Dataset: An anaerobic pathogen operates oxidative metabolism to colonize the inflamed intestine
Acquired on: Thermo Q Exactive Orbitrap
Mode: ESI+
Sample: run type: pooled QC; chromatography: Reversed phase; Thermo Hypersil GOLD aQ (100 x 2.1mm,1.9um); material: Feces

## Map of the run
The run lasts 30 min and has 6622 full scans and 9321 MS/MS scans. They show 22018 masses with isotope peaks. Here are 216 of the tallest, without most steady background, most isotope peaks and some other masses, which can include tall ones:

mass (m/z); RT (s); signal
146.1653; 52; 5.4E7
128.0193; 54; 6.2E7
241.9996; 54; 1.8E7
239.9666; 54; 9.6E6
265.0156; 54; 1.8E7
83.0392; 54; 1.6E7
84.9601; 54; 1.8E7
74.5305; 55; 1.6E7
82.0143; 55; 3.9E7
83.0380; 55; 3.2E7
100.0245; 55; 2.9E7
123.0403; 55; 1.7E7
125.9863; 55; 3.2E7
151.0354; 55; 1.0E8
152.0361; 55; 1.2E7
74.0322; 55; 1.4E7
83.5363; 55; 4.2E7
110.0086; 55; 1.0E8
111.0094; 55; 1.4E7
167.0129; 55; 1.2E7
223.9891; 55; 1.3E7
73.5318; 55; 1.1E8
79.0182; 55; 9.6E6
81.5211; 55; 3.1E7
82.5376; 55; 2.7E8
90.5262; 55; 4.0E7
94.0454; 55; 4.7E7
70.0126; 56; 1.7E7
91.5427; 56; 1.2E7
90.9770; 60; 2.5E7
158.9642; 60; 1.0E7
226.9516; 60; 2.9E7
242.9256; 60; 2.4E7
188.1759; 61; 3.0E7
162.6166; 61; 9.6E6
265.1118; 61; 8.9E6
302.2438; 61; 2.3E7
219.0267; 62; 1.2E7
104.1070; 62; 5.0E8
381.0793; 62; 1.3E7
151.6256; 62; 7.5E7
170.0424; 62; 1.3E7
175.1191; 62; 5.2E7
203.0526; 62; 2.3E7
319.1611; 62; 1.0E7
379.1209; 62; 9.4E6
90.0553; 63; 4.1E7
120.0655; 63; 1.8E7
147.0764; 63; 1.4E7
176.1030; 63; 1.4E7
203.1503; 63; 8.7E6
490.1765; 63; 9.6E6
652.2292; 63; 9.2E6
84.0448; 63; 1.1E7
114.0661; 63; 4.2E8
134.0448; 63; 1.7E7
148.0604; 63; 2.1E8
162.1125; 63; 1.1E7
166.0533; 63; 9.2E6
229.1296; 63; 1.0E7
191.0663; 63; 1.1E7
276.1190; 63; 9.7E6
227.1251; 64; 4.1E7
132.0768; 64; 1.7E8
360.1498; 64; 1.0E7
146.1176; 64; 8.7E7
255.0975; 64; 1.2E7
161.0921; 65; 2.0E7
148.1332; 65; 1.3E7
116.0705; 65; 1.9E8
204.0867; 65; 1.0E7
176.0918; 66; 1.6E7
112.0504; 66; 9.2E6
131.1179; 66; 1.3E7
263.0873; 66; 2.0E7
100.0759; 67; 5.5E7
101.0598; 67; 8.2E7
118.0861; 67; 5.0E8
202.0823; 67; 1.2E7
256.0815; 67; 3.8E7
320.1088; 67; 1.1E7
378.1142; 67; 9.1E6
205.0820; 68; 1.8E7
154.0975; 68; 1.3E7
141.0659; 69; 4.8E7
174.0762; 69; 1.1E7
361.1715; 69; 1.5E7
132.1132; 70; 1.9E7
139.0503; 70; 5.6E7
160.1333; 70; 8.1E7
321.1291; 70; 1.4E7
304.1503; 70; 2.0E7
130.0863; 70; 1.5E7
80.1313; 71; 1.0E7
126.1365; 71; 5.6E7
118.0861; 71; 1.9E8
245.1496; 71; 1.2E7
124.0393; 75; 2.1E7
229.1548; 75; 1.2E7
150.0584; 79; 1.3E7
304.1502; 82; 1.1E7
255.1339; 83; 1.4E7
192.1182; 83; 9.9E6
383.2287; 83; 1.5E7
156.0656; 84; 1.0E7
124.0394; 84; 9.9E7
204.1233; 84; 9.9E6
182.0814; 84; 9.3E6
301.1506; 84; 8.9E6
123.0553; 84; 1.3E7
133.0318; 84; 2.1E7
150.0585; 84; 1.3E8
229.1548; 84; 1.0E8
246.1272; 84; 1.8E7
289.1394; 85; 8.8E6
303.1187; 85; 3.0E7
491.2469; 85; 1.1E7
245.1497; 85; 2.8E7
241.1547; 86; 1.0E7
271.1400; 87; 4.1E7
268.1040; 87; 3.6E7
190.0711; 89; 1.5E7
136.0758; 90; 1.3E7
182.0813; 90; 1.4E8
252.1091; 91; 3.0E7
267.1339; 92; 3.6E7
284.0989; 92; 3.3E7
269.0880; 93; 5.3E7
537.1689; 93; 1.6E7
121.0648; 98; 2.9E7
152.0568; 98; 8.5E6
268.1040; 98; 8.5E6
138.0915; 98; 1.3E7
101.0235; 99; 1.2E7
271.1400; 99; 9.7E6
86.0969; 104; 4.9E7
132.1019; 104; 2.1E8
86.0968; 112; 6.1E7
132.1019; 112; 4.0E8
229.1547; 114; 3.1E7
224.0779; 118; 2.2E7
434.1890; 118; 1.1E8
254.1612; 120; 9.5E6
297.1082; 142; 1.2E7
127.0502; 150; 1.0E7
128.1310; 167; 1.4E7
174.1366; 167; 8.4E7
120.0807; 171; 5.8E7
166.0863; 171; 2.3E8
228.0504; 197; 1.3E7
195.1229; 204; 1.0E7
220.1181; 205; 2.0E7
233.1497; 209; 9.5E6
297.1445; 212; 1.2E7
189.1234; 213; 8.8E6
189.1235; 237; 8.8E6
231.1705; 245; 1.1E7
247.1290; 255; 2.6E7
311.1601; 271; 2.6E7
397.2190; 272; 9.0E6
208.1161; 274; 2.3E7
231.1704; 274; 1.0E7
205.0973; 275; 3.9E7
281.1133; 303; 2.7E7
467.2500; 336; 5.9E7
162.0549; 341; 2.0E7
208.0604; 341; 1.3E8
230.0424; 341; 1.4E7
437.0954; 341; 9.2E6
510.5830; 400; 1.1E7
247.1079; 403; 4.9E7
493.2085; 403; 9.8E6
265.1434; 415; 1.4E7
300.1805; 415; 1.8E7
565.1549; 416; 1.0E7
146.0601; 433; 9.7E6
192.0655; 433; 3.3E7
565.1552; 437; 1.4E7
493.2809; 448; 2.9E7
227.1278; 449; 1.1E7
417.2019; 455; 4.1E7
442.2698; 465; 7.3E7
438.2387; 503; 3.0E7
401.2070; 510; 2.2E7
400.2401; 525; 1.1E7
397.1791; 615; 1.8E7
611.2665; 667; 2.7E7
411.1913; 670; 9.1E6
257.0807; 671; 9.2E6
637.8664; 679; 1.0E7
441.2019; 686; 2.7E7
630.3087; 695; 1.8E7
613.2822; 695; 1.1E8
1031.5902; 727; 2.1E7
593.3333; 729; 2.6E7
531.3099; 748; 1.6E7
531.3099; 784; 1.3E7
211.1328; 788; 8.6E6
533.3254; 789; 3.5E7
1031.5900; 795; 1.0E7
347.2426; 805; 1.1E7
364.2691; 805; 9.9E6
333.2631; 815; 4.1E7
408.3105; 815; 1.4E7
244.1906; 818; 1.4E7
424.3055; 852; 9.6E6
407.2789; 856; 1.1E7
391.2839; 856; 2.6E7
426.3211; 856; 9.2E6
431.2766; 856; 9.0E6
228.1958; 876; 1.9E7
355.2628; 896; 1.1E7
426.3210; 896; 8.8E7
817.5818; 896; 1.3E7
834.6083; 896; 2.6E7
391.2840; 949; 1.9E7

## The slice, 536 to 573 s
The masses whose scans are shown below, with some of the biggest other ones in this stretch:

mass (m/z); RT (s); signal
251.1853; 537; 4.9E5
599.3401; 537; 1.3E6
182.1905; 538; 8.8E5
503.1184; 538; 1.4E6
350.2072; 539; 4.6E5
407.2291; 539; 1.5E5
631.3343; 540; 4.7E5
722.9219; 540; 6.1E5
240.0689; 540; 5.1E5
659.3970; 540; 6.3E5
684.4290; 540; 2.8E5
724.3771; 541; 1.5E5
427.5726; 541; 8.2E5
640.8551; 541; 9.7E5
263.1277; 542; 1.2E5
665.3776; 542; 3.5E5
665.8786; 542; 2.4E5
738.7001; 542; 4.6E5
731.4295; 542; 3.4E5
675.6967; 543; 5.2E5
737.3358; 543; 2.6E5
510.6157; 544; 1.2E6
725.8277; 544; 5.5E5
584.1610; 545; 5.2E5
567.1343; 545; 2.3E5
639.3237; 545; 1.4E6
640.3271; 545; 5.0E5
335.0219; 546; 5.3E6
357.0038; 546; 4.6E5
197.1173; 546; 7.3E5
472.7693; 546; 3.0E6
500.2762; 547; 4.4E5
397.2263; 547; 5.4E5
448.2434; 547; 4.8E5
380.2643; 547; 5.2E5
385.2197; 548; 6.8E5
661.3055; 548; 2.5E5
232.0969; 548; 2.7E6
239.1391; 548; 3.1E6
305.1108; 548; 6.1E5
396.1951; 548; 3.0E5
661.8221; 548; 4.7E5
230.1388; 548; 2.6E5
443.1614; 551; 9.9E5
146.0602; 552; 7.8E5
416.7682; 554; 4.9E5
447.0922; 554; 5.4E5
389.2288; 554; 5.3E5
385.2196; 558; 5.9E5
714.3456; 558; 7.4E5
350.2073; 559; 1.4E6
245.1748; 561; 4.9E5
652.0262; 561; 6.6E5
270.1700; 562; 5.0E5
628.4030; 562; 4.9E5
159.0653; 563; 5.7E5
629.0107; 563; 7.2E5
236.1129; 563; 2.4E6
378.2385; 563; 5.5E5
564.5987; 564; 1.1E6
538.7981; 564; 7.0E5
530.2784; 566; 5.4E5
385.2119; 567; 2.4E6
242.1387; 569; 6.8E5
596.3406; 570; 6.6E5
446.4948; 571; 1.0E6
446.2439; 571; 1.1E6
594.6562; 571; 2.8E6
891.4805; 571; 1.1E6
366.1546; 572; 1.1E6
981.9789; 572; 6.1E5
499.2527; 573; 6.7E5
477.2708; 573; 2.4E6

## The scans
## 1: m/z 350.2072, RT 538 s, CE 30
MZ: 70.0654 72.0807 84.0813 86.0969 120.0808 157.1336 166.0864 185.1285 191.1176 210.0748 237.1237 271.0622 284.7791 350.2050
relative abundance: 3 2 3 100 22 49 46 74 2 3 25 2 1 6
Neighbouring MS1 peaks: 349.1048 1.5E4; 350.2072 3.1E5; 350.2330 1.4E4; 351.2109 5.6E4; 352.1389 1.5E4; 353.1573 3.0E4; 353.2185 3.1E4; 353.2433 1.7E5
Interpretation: Tentatively Ile-Ala-Phe, CCC(C)C(N)C(=O)NC(C)C(=O)NC(Cc1ccccc1)C(=O)O or a related isomer (C18H27N3O4, [M+H]+). Estimated probability 0.53. Likely class: Polypeptides.
Peak assignments: 86.0969: C5H12N+; 120.0808: C8H10N+; 157.1336: C8H17N2O+; 166.0864: C9H12NO2+; 185.1285: C9H17N2O2+; 237.1237: C12H17N2O3+; 350.2050: precursor
Candidates for C18H27N3O4 [M+H]+, with the chance of each: Ile-Ala-Phe, CCC(C)C(N)C(=O)NC(C)C(=O)NC(Cc1ccccc1)C(=O)O (0.42); Leu-Ala-Phe, CC(C)CC(N)C(=O)NC(C)C(=O)NC(Cc1ccccc1)C(=O)O (0.06); something else (0.52)

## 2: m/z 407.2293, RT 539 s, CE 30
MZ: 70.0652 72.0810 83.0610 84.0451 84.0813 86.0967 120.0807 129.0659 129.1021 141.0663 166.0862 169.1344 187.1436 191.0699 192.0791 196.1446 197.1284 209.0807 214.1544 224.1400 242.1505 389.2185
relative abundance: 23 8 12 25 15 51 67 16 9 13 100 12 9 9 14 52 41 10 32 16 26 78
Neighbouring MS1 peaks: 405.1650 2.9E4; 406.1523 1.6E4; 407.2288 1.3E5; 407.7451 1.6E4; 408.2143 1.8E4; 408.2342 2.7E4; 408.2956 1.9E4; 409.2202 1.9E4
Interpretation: Tentatively Gln-Ile-Phe, CCC(C)C(NC(=O)C(N)CCC(N)=O)C(=O)NC(Cc1ccccc1)C(=O)O or a related isomer (C20H30N4O5, [M+H]+). Estimated probability 0.52. Likely class: Polypeptides.
Peak assignments: 70.0652: C4H8N+; 72.0810: C4H10N+; 83.0610: C4H7N2+; 84.0451: C4H6NO+; 84.0813: C5H10N+; 86.0967: C5H12N+; 120.0807: C8H10N+; 129.0659: C5H9N2O2+; 129.1021: C6H13N2O+; 141.0663: C6H9N2O2+; 166.0862: C9H12NO2+; 169.1344: C9H17N2O+; 187.1436: C9H19N2O2+; 191.0699: C11H11O3+; 192.0791: C11H12O3+•; 196.1446: C10H18N3O+; 197.1284: C10H17N2O2+; 209.0807: C11H13O4+; 214.1544: C10H20N3O2+; 224.1400: C11H18N3O2+; 242.1505: C11H20N3O3+; 389.2185: C20H29N4O4+ (H2O lost)
Candidates for C20H30N4O5 [M+H]+, with the chance of each: Gln-Ile-Phe, CCC(C)C(NC(=O)C(N)CCC(N)=O)C(=O)NC(Cc1ccccc1)C(=O)O (0.26); Gln-Leu-Phe, CC(C)CC(NC(=O)C(N)CCC(N)=O)C(=O)NC(Cc1ccccc1)C(=O)O (0.08); something else (0.66)

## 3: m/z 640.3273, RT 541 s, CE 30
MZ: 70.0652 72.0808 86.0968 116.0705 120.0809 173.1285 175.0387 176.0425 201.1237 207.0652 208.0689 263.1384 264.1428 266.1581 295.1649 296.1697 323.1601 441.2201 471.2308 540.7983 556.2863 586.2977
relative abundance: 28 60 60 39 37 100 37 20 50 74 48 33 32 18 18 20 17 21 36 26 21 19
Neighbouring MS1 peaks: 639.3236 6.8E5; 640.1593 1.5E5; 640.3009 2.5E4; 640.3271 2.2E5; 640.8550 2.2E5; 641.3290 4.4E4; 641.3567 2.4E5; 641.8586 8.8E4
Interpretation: Likely formula C30H46N4O11 ([M+H]+, ion C30H47N4O11+). Estimated probability 0.89. Likely class: Carboxylic acids and derivatives. The selected precursor is its M+1 isotope peak. The spectrum may be mixed.

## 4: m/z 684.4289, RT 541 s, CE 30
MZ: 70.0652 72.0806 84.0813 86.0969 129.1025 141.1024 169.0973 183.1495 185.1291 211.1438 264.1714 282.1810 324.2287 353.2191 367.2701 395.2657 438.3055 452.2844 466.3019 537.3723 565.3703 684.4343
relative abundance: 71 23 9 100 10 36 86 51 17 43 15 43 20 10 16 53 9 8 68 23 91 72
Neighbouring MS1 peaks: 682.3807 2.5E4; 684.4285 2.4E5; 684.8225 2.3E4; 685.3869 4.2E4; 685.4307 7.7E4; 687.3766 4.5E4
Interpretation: By mass alone: 169.0973 C8H13N2O2+, 141.1024 C7H13N2O+, 129.1025 C6H13N2O+, 86.0969 C5H12N+, 84.0813 C5H10N+, 72.0806 C4H10N+, 70.0652 C4H8N+.

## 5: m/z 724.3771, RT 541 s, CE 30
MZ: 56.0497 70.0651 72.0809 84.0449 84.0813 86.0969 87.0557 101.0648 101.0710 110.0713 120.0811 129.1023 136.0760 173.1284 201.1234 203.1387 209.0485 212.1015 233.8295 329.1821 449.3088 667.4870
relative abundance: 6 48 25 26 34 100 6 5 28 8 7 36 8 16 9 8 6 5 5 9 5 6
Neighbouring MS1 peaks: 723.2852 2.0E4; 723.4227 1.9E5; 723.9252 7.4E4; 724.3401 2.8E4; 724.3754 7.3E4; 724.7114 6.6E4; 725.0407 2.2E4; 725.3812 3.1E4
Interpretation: Ranked ion formulas (unconfirmed): C41H48F2N7O3+, score 0.97. The first would be C41H47F2N7O3 as [M+H]+. Assuming C41H48F2N7O3+: assigned product ions: 329.1821 C20H23F2N2+, 209.0485 C5H7F2N4O3+, 203.1387 C9H19N2O3+, 201.1234 C9H17N2O3+, 173.1284 C8H17N2O2+, 129.1023 C6H13N2O+, 110.0713 C5H8N3+, 101.0710 C4H9N2O+, 87.0557 C3H7N2O+, 86.0969 C5H12N+, 84.0813 C5H10N+, 84.0449 C4H6NO+, 72.0809 C4H10N+, 70.0651 C4H8N+, 56.0497 C3H6N+. The spectrum may be mixed.

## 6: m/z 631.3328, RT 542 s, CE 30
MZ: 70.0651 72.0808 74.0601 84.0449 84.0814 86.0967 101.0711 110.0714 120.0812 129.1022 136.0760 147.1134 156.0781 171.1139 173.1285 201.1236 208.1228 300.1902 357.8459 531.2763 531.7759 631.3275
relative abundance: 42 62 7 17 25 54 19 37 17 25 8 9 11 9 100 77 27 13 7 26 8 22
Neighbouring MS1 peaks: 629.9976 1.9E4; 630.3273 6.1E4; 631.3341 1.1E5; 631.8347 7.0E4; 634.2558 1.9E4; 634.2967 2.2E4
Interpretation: By mass alone: 173.1285 C8H17N2O2+, 147.1134 C6H15N2O2+, 136.0760 C8H10NO+, 129.1022 C6H13N2O+, 120.0812 C8H10N+, 110.0714 C5H8N3+, 101.0711 C4H9N2O+, 86.0967 C5H12N+, 84.0814 C5H10N+, 84.0449 C4H6NO+, 74.0601 C3H8NO+, 72.0808 C4H10N+, 70.0651 C4H8N+.

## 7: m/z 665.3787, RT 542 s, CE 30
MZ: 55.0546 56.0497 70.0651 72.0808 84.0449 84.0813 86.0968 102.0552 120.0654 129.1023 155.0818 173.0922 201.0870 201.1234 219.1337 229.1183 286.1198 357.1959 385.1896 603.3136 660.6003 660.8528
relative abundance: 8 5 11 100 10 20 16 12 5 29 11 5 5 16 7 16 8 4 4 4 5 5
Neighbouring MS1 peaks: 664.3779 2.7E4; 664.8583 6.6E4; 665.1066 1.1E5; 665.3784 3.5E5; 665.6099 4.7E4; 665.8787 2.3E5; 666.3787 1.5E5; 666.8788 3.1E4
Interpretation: By mass alone: 173.0922 C7H13N2O3+, 155.0818 C7H11N2O2+, 129.1023 C6H13N2O+, 102.0552 C4H8NO2+, 86.0968 C5H12N+, 84.0813 C5H10N+, 84.0449 C4H6NO+, 72.0808 C4H10N+, 70.0651 C4H8N+, 55.0546 C4H7+. The spectrum may be mixed.

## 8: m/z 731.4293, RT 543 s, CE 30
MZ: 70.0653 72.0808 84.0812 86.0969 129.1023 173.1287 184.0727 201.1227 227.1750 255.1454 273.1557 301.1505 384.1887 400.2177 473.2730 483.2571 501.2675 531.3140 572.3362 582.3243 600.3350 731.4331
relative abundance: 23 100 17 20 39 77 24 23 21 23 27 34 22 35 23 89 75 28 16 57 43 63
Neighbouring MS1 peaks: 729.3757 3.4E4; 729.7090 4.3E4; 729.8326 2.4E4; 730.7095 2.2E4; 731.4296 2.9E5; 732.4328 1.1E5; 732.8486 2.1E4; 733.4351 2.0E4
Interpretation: Likely formula C32H58N8O11 ([M+H]+, ion C32H59N8O11+). Estimated probability 0.75.
Peak assignments: 70.0653: C4H8N+; 72.0808: C4H10N+; 84.0812: C5H10N+; 86.0969: C5H12N+; 129.1023: C6H13N2O+; 173.1287: C8H17N2O2+; 201.1227: C9H17N2O3+; 227.1750: C12H23N2O2+; 255.1454: C11H19N4O3+; 273.1557: C11H21N4O4+; 301.1505: C12H21N4O5+; 384.1887: C16H26N5O6+; 400.2177: C16H34NO10+; 473.2730: C20H37N6O7+; 483.2571: C21H35N6O7+; 501.2675: C21H37N6O8+; 531.3140: C23H43N6O8+; 582.3243: C26H44N7O8+; 600.3350: C26H46N7O9+; 731.4331: precursor

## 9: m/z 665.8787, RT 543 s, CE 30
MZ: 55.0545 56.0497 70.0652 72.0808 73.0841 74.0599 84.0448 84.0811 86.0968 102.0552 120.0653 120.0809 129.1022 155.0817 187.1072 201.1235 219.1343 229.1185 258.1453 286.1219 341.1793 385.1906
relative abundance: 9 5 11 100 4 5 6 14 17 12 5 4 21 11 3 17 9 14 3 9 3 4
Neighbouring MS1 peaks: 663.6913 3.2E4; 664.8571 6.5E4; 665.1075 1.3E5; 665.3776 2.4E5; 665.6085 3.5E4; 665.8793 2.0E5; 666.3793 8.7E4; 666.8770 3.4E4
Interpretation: By mass alone: 155.0817 C7H11N2O2+, 129.1022 C6H13N2O+, 120.0653 C4H10NO3+, 102.0552 C4H8NO2+, 86.0968 C5H12N+, 84.0811 C5H10N+, 84.0448 C4H6NO+, 72.0808 C4H10N+, 70.0652 C4H8N+, 55.0545 C4H7+. The spectrum may be mixed.

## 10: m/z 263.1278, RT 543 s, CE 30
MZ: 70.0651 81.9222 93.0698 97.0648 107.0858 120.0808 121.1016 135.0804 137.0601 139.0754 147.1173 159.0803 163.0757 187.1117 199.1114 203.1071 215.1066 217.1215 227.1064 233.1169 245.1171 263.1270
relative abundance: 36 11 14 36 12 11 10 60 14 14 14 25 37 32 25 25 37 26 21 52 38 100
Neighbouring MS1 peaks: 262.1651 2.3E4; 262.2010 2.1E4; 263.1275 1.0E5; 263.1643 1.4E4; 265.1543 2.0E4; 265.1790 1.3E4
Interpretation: Precursor loses H2O to 245.1171, CH2O to 233.1169, CH2O2 to 217.1215, C2H4O2 to 203.1071. By mass alone: 147.1173 C11H15+, 137.0601 C8H9O2+, 135.0804 C9H11O+, 121.1016 C9H13+, 120.0808 C8H10N+, 107.0858 C8H11+, 97.0648 C6H9O+, 93.0698 C7H9+, 70.0651 C4H8N+.

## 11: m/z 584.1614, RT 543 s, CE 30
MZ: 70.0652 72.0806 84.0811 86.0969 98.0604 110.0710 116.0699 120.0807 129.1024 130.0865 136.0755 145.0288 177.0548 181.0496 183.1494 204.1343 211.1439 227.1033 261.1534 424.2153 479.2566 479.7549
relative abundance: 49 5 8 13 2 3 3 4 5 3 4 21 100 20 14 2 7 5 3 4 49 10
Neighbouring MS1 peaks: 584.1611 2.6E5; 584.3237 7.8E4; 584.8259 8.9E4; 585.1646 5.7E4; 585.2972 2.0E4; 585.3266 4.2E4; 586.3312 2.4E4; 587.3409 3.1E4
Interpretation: By mass alone: 129.1024 C6H13N2O+, 86.0969 C5H12N+, 84.0811 C5H10N+, 72.0806 C4H10N+, 70.0652 C4H8N+.

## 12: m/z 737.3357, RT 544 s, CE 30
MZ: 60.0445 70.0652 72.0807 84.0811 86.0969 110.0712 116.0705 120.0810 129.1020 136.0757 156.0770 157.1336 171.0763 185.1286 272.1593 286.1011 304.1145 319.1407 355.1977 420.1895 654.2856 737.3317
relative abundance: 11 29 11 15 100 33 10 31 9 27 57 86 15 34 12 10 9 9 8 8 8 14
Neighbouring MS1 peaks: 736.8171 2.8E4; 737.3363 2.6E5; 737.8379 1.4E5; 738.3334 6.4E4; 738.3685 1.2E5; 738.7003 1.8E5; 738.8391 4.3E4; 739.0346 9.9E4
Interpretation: By mass alone: 171.0763 C7H11N2O3+, 157.1336 C8H17N2O+, 156.0770 C6H10N3O2+, 136.0757 C8H10NO+, 129.1020 C6H13N2O+, 120.0810 C8H10N+, 116.0705 C5H10NO2+, 110.0712 C5H8N3+, 86.0969 C5H12N+, 84.0811 C5H10N+, 72.0807 C4H10N+, 70.0652 C4H8N+, 60.0445 C2H6NO+.

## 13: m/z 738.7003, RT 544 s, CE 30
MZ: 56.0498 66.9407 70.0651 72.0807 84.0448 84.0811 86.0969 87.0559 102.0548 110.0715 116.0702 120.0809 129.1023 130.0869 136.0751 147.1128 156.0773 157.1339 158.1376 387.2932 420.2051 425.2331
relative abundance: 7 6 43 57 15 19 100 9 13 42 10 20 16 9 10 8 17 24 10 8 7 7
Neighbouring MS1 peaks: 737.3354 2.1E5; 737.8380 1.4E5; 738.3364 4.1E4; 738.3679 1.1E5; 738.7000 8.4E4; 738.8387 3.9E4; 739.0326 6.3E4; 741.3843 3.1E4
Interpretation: By mass alone: 157.1339 C8H17N2O+, 156.0773 C6H10N3O2+, 147.1128 C6H15N2O2+, 129.1023 C6H13N2O+, 120.0809 C8H10N+, 116.0702 C5H10NO2+, 110.0715 C5H8N3+, 102.0548 C4H8NO2+, 86.0969 C5H12N+, 84.0811 C5H10N+, 84.0448 C4H6NO+, 72.0807 C4H10N+, 70.0651 C4H8N+, 56.0498 C3H6N+. The spectrum may be mixed.

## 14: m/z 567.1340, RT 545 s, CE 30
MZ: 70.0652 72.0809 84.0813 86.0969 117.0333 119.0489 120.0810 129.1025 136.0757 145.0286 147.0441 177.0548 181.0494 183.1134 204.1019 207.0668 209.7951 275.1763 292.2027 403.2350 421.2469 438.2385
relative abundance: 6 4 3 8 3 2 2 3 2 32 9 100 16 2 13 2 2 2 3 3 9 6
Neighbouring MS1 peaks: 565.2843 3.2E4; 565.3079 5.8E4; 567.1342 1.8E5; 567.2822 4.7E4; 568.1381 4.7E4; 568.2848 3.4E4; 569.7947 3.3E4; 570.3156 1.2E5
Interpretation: Tentative composition C25H27O15+. This ion alone may not settle the call. Estimated probability 0.74.
Peak assignments: 145.0286: C9H5O2+; 147.0441: C9H7O2+; 177.0548: C10H9O3+; 181.0494: C9H9O4+

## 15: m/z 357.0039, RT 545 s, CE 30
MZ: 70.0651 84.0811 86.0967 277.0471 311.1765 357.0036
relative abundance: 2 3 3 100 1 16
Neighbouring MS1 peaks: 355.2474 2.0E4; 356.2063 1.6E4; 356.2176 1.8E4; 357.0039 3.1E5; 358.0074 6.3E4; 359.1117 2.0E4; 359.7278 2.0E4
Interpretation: Likely formula C15H10O7S ([M+Na]+, ion C15H10NaO7S+). A better scan would help confirm this. Estimated probability 0.74.
Peak assignments: 277.0471: C15H10NaO4+ (SO3 lost); 357.0036: precursor

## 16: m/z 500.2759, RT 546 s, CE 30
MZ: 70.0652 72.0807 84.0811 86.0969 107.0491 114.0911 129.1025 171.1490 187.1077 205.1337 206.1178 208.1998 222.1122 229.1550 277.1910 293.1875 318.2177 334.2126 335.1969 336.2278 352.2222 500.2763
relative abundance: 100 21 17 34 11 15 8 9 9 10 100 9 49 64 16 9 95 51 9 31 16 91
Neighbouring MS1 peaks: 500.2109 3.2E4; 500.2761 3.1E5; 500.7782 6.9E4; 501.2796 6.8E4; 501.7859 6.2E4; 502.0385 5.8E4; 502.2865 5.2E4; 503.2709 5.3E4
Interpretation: Tentative composition C27H38N3O6+. Estimated probability 0.51.
Peak assignments: 70.0652: C4H8N+; 72.0807: C4H10N+; 84.0811: C5H10N+; 86.0969: C5H12N+; 107.0491: C7H7O+; 114.0911: C6H12NO+; 129.1025: C6H13N2O+; 171.1490: C9H19N2O+; 187.1077: C8H15N2O3+; 205.1337: C12H17N2O+; 206.1178: C12H16NO2+; 222.1122: C12H16NO3+; 229.1550: C11H21N2O3+; 277.1910: C16H25N2O2+; 318.2177: C18H28N3O2+; 334.2126: C18H28N3O3+; 335.1969: C18H27N2O4+; 336.2278: C18H30N3O3+; 352.2222: C18H30N3O4+; 500.2763: precursor
Candidates for C27H37N3O6 [M+H]+, with the chance of each: CC(=O)NCCCCN(CCCNC(=O)CCc1ccc(O)cc1)C(=O)CCc1ccc(O)c(O)c1 (in silico) (0.12); something else (0.88)

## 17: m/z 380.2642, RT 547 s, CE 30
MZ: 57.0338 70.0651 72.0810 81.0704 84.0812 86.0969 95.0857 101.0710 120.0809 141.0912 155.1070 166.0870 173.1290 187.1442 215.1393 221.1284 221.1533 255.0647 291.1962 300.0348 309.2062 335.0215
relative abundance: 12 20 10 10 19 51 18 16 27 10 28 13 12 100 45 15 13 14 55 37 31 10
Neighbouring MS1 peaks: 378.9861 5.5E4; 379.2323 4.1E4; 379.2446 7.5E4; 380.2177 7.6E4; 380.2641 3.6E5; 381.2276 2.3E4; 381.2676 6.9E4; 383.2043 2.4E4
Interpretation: Tentative composition C18H38NO7+. A better scan would help confirm this. Estimated probability 0.76.
Peak assignments: 57.0338: C3H5O+; 70.0651: C4H8N+; 72.0810: C4H10N+; 81.0704: C6H9+; 84.0812: C5H10N+; 86.0969: C5H12N+; 95.0857: C7H11+; 120.0809: C8H10N+; 141.0912: C8H13O2+; 155.1070: C9H15O2+; 166.0870: C9H12NO2+; 291.1962: C18H27O3+; 309.2062: C18H29O4+

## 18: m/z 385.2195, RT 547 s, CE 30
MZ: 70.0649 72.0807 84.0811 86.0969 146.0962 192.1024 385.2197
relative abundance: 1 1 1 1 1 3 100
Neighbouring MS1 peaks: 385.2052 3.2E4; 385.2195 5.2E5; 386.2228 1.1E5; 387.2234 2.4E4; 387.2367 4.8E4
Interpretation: By mass alone: 146.0962 C10H12N+, 86.0969 C5H12N+, 84.0811 C5H10N+, 72.0807 C4H10N+, 70.0649 C4H8N+.

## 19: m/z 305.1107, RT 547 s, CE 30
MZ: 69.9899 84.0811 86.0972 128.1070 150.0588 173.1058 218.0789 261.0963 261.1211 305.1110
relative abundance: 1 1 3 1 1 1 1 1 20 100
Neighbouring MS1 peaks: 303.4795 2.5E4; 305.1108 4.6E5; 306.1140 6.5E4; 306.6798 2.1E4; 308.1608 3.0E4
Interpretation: Tentative composition C13H18N2NaO5+. Estimated probability 0.58.
Peak assignments: 84.0811: C5H10N+; 86.0972: C5H12N+; 128.1070: C7H14NO+; 173.1058: C9H14N2Na+; 261.1211: C12H18N2NaO3+ (CO2 lost); 305.1110: precursor

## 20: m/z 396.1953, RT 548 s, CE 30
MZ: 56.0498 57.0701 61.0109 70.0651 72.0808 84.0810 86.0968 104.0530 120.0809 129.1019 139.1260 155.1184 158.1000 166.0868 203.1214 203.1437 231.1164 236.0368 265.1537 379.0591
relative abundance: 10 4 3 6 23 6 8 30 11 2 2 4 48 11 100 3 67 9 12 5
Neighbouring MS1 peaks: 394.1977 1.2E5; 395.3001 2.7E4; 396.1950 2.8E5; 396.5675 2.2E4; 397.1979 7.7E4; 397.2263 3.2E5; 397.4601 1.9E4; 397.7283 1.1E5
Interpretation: [M+H]+ of C19H29N3O4S; probably Met-Val-Phe, CSCCC(N)C(=O)NC(C(=O)NC(Cc1ccccc1)C(=O)O)C(C)C or a near isomer. Estimated probability 0.74.
Peak assignments: 56.0498: C3H6N+; 70.0651: C4H8N+; 72.0808: C4H10N+; 84.0810: C5H10N+; 86.0968: C5H12N+; 104.0530: C4H10NS+; 120.0809: C8H10N+; 158.1000: C8H16NS+; 166.0868: C9H12NO2+; 203.1214: C9H19N2OS+; 236.0368: C11H10NO3S+

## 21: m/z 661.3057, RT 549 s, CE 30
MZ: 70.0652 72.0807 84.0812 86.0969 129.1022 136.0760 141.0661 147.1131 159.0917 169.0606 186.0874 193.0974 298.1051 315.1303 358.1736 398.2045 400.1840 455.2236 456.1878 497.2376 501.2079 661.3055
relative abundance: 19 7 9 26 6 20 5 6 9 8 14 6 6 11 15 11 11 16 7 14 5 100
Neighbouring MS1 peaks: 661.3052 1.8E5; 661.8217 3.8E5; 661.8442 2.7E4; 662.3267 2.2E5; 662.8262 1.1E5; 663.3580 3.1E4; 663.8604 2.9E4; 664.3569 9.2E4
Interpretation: Likely formula C30H46N4O11 ([M+Na]+, ion C30H46N4NaO11+). A better scan would help confirm this. Estimated probability 0.85. The spectrum may be mixed.
Peak assignments: 70.0652: C4H8N+; 72.0807: C4H10N+; 84.0812: C5H10N+; 86.0969: C5H12N+; 129.1022: C6H13N2O+; 136.0760: C8H10NO+; 141.0661: C6H9N2O2+; 147.1131: C6H15N2O2+; 159.0917: C10H11N2+; 169.0606: C7H9N2O3+; 186.0874: C7H12N3O3+; 193.0974: C10H13N2O2+; 298.1051: C15H17NNaO4+; 315.1303: C12H19N4O6+; 358.1736: C17H25N3NaO4+; 398.2045: C20H29N3NaO4+; 400.1840: C19H27N3NaO5+; 455.2236: C18H35N2O11+; 456.1878: C21H30NO10+; 501.2079: C22H33N2O11+; 661.3055: precursor
Candidates for C30H46N4O11 [M+Na]+, with the chance of each: CC(C)CC(NC(=O)C(NCC(=O)C(O)C(O)C(O)CO)C(C)O)C(=O)NC(Cc1ccccc1)C(=O)N1CCCC1C(=O)O (in silico) (0.08); CC(C)CC(NC(=O)C1CCCN1C(=O)C(NCC(=O)C(O)C(O)C(O)CO)C(C)O)C(=O)NC(Cc1ccccc1)C(=O)O (in silico) (0.06); something else (0.86)

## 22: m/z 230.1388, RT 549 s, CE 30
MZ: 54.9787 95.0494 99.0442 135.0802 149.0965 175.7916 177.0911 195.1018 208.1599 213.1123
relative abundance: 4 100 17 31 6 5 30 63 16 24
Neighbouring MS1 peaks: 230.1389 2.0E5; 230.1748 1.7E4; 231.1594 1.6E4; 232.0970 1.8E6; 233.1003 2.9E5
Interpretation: Ion formula C11H20NO4+; adduct and structure open. Estimated probability 1.00.
Peak assignments: 95.0494: C6H7O+; 99.0442: C5H7O2+; 135.0802: C9H11O+; 149.0965: C10H13O+; 177.0911: C11H13O2+ (2 H2O + NH3 lost); 195.1018: C11H15O3+ (H2O + NH3 lost); 213.1123: C11H17O4+ (NH3 lost)

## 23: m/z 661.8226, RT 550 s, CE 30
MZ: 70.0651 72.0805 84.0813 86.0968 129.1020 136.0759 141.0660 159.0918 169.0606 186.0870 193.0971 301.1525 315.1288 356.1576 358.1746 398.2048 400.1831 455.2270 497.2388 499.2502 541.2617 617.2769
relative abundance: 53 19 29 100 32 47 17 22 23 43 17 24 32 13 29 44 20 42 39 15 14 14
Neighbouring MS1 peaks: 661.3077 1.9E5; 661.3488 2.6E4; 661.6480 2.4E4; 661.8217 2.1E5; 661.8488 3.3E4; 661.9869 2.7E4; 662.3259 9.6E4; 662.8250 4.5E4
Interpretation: By mass alone: 169.0606 C7H9N2O3+, 159.0918 C10H11N2+, 141.0660 C6H9N2O2+, 136.0759 C8H10NO+, 129.1020 C6H13N2O+, 86.0968 C5H12N+, 84.0813 C5H10N+, 72.0805 C4H10N+, 70.0651 C4H8N+. The spectrum may be mixed.

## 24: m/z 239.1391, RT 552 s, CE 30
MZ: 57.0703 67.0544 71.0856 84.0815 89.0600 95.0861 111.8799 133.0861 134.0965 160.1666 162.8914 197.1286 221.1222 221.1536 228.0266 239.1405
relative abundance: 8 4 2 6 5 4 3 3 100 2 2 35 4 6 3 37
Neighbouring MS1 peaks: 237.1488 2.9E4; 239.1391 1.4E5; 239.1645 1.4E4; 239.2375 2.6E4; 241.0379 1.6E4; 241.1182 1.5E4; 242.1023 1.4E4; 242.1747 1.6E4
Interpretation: Likely formula C12H18N2O3 ([M+H]+, ion C12H19N2O3+). Estimated probability 0.97. Likely class: Carboxylic acids and derivatives.
Peak assignments: 57.0703: C4H9+; 84.0815: C5H10N+; 134.0965: C9H12N+; 197.1286: C10H17N2O2+ (C2H2O lost); 239.1405: precursor
Candidates for C12H18N2O3 [M+H]+, with the chance of each: CC(=O)NC(CCCCn1cccc1)C(=O)O (in silico) (0.20); something else (0.80)

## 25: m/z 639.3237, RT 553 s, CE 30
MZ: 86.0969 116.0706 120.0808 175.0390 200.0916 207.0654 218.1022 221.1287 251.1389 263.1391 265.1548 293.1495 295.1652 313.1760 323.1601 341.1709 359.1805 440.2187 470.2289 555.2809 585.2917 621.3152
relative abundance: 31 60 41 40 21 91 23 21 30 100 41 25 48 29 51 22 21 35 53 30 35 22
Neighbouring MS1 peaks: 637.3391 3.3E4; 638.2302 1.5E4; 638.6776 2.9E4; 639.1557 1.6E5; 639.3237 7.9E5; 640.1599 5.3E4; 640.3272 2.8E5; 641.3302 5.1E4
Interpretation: Elutes with scan 21, and the two masses fit one molecule, C30H46N4O11, as [M+Na]+ there and [M+H]+ here. That would make the ion C30H47N4O11+.
Peak assignments: 86.0969: C5H12N+; 116.0706: C5H10NO2+; 120.0808: C8H10N+; 175.0390: C10H7O3+; 200.0916: C9H14NO4+; 207.0654: C11H11O4+; 218.1022: C9H16NO5+; 221.1287: C12H17N2O2+; 251.1389: C13H19N2O3+; 263.1391: C14H19N2O3+; 265.1548: C14H21N2O3+; 293.1495: C15H21N2O4+; 295.1652: C15H23N2O4+; 313.1760: C15H25N2O5+; 323.1601: C16H23N2O5+; 341.1709: C16H25N2O6+; 359.1805: C16H27N2O7+; 440.2187: C26H32O6+•; 470.2289: C27H34O7+•; 585.2917: C30H41N4O8+ (3 H2O lost); 621.3152: C30H45N4O10+ (H2O lost)
Candidates for C30H46N4O11 [M+H]+, with the chance of each: CC(C)CC(NC(=O)C(NCC(=O)C(O)C(O)C(O)CO)C(C)O)C(=O)NC(Cc1ccccc1)C(=O)N1CCCC1C(=O)O (in silico) (0.18); something else (0.82)

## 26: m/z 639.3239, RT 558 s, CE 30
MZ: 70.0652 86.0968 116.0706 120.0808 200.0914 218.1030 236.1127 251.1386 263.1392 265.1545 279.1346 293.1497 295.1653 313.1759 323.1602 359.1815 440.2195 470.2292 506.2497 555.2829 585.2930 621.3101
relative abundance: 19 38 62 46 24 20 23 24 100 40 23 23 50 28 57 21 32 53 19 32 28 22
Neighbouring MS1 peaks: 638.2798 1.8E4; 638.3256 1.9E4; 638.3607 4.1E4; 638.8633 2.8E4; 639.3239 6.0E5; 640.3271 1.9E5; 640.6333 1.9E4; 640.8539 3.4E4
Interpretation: Comes out with scan 21, and the two masses fit one molecule, C30H46N4O11, as [M+Na]+ there and [M+H]+ here. So this ion is probably C30H47N4O11+.
Peak assignments: 70.0652: C4H8N+; 86.0968: C5H12N+; 116.0706: C5H10NO2+; 120.0808: C8H10N+; 200.0914: C9H14NO4+; 218.1030: C9H16NO5+; 236.1127: C9H18NO6+; 251.1386: C13H19N2O3+; 263.1392: C14H19N2O3+; 265.1545: C14H21N2O3+; 279.1346: C14H19N2O4+; 293.1497: C15H21N2O4+; 295.1653: C15H23N2O4+; 313.1759: C15H25N2O5+; 323.1602: C16H23N2O5+; 359.1815: C16H27N2O7+; 440.2195: C26H32O6+•; 470.2292: C27H34O7+•; 506.2497: C25H36N3O8+; 555.2829: C29H39N4O7+; 585.2930: C30H41N4O8+ (3 H2O lost)
Candidates for C30H46N4O11 [M+H]+, with the chance of each: CC(C)CC(NC(=O)C(NCC(=O)C(O)C(O)C(O)CO)C(C)O)C(=O)NC(Cc1ccccc1)C(=O)N1CCCC1C(=O)O (in silico) (0.18); something else (0.82)

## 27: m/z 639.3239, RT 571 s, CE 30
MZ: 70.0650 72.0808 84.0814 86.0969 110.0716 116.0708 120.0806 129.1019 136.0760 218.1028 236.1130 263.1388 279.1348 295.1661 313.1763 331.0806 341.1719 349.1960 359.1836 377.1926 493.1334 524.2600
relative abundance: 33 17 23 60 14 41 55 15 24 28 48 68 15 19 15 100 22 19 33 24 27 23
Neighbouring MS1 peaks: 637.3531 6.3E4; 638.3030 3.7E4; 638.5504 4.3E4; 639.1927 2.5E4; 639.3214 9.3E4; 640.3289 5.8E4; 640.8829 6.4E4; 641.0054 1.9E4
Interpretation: This mass peaks at the same time as that of scan 21, and the two masses fit one molecule, C30H46N4O11, as [M+Na]+ there and [M+H]+ here. That would make the ion C30H47N4O11+.
Peak assignments: 70.0650: C4H8N+; 72.0808: C4H10N+; 84.0814: C5H10N+; 86.0969: C5H12N+; 110.0716: C5H8N3+; 116.0708: C5H10NO2+; 120.0806: C8H10N+; 129.1019: C6H13N2O+; 136.0760: C8H10NO+; 218.1028: C9H16NO5+; 236.1130: C9H18NO6+; 263.1388: C14H19N2O3+; 279.1348: C14H19N2O4+; 295.1661: C15H23N2O4+; 313.1763: C15H25N2O5+; 331.0806: C17H15O7+; 341.1719: C16H25N2O6+; 349.1960: C27H25+; 359.1836: C19H25N3O4+•; 377.1926: C16H29N2O8+; 524.2600: C25H38N3O9+
Candidates for C30H46N4O11 [M+H]+, with the chance of each: CCC(C)C(NC(=O)C(NCC(=O)C(O)C(O)C(O)CO)C(C)O)C(=O)NC(Cc1ccccc1)C(=O)N1CCCC1C(=O)O (in silico) (0.08); CC(C)CC(NC(=O)C(NCC(=O)C(O)C(O)C(O)CO)C(C)O)C(=O)NC(Cc1ccccc1)C(=O)N1CCCC1C(=O)O (in silico) (0.06); something else (0.86)

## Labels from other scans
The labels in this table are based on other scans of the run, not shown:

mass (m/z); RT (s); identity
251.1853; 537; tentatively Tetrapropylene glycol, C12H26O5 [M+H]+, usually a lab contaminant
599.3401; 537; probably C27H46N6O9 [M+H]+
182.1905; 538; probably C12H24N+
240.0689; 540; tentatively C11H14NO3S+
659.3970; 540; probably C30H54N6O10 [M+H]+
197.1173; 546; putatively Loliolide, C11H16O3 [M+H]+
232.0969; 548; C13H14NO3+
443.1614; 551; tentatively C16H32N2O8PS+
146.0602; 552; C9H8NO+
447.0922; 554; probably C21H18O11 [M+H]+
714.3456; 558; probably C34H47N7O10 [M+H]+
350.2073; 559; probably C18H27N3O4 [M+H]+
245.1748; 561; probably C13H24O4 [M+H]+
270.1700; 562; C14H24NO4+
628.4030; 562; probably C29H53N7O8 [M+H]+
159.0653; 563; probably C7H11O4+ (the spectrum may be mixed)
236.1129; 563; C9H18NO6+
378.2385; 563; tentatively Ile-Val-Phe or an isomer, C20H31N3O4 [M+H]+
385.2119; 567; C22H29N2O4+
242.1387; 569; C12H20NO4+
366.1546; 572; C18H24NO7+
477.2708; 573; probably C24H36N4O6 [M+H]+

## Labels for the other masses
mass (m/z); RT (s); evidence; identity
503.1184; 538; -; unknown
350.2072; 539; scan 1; tentatively Ile-Ala-Phe or an isomer, C18H27N3O4 [M+H]+
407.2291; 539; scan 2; tentatively Gln-Ile-Phe or an isomer, C20H30N4O5 [M+H]+
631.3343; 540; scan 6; unknown
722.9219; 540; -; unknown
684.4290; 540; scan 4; unknown
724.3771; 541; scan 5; unknown
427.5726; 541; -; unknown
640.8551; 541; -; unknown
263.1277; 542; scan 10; unknown
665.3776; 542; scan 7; unknown
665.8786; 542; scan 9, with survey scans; probably an isotope peak of 665.3776
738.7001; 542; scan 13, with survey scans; probably an isotope peak of 738.3667
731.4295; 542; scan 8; probably C32H58N8O11 [M+H]+
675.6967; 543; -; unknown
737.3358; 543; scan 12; unknown
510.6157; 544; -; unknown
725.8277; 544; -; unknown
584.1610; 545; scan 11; unknown
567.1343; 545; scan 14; tentatively C25H27O15+
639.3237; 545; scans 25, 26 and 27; probably C30H46N4O11 [M+H]+
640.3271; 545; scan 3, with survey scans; probably an isotope peak of 639.3237
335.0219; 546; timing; probably [M+H]+ of the molecule that gives 357.0038 (C15H10O7S)
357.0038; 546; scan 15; probably C15H10O7S [M+Na]+
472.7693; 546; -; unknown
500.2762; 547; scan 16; tentatively C27H38N3O6+
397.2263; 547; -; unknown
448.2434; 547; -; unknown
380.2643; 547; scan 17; tentatively C18H38NO7+
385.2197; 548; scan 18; unknown
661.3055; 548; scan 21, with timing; probably [M+Na]+ of the molecule that gives 639.3237 (C30H46N4O11)
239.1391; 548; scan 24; probably C12H18N2O3 [M+H]+
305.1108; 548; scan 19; tentatively C13H18N2NaO5+
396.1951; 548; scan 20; likely Met-Val-Phe or an isomer, C19H29N3O4S [M+H]+
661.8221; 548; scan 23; unknown
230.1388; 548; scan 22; C11H20NO4+
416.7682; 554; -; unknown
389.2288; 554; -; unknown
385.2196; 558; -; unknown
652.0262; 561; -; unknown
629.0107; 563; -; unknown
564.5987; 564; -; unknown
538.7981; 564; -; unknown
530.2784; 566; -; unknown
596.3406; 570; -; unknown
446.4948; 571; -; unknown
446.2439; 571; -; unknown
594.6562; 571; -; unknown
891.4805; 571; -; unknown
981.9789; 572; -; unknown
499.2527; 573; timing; probably [M+Na]+ of the molecule that gives 477.2708 (C24H36N4O6)

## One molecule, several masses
- At 545 s, 2 masses probably come from one molecule, C30H46N4O11: 639.3237 [M+H]+ and 661.3055 [M+Na]+.
- At 546 s, 2 masses probably come from one molecule, C15H10O7S: 357.0038 [M+Na]+ and 335.0219 [M+H]+.
- At 573 s, 2 masses probably come from one molecule, C24H36N4O6: 477.2708 [M+H]+ and 499.2527 [M+Na]+.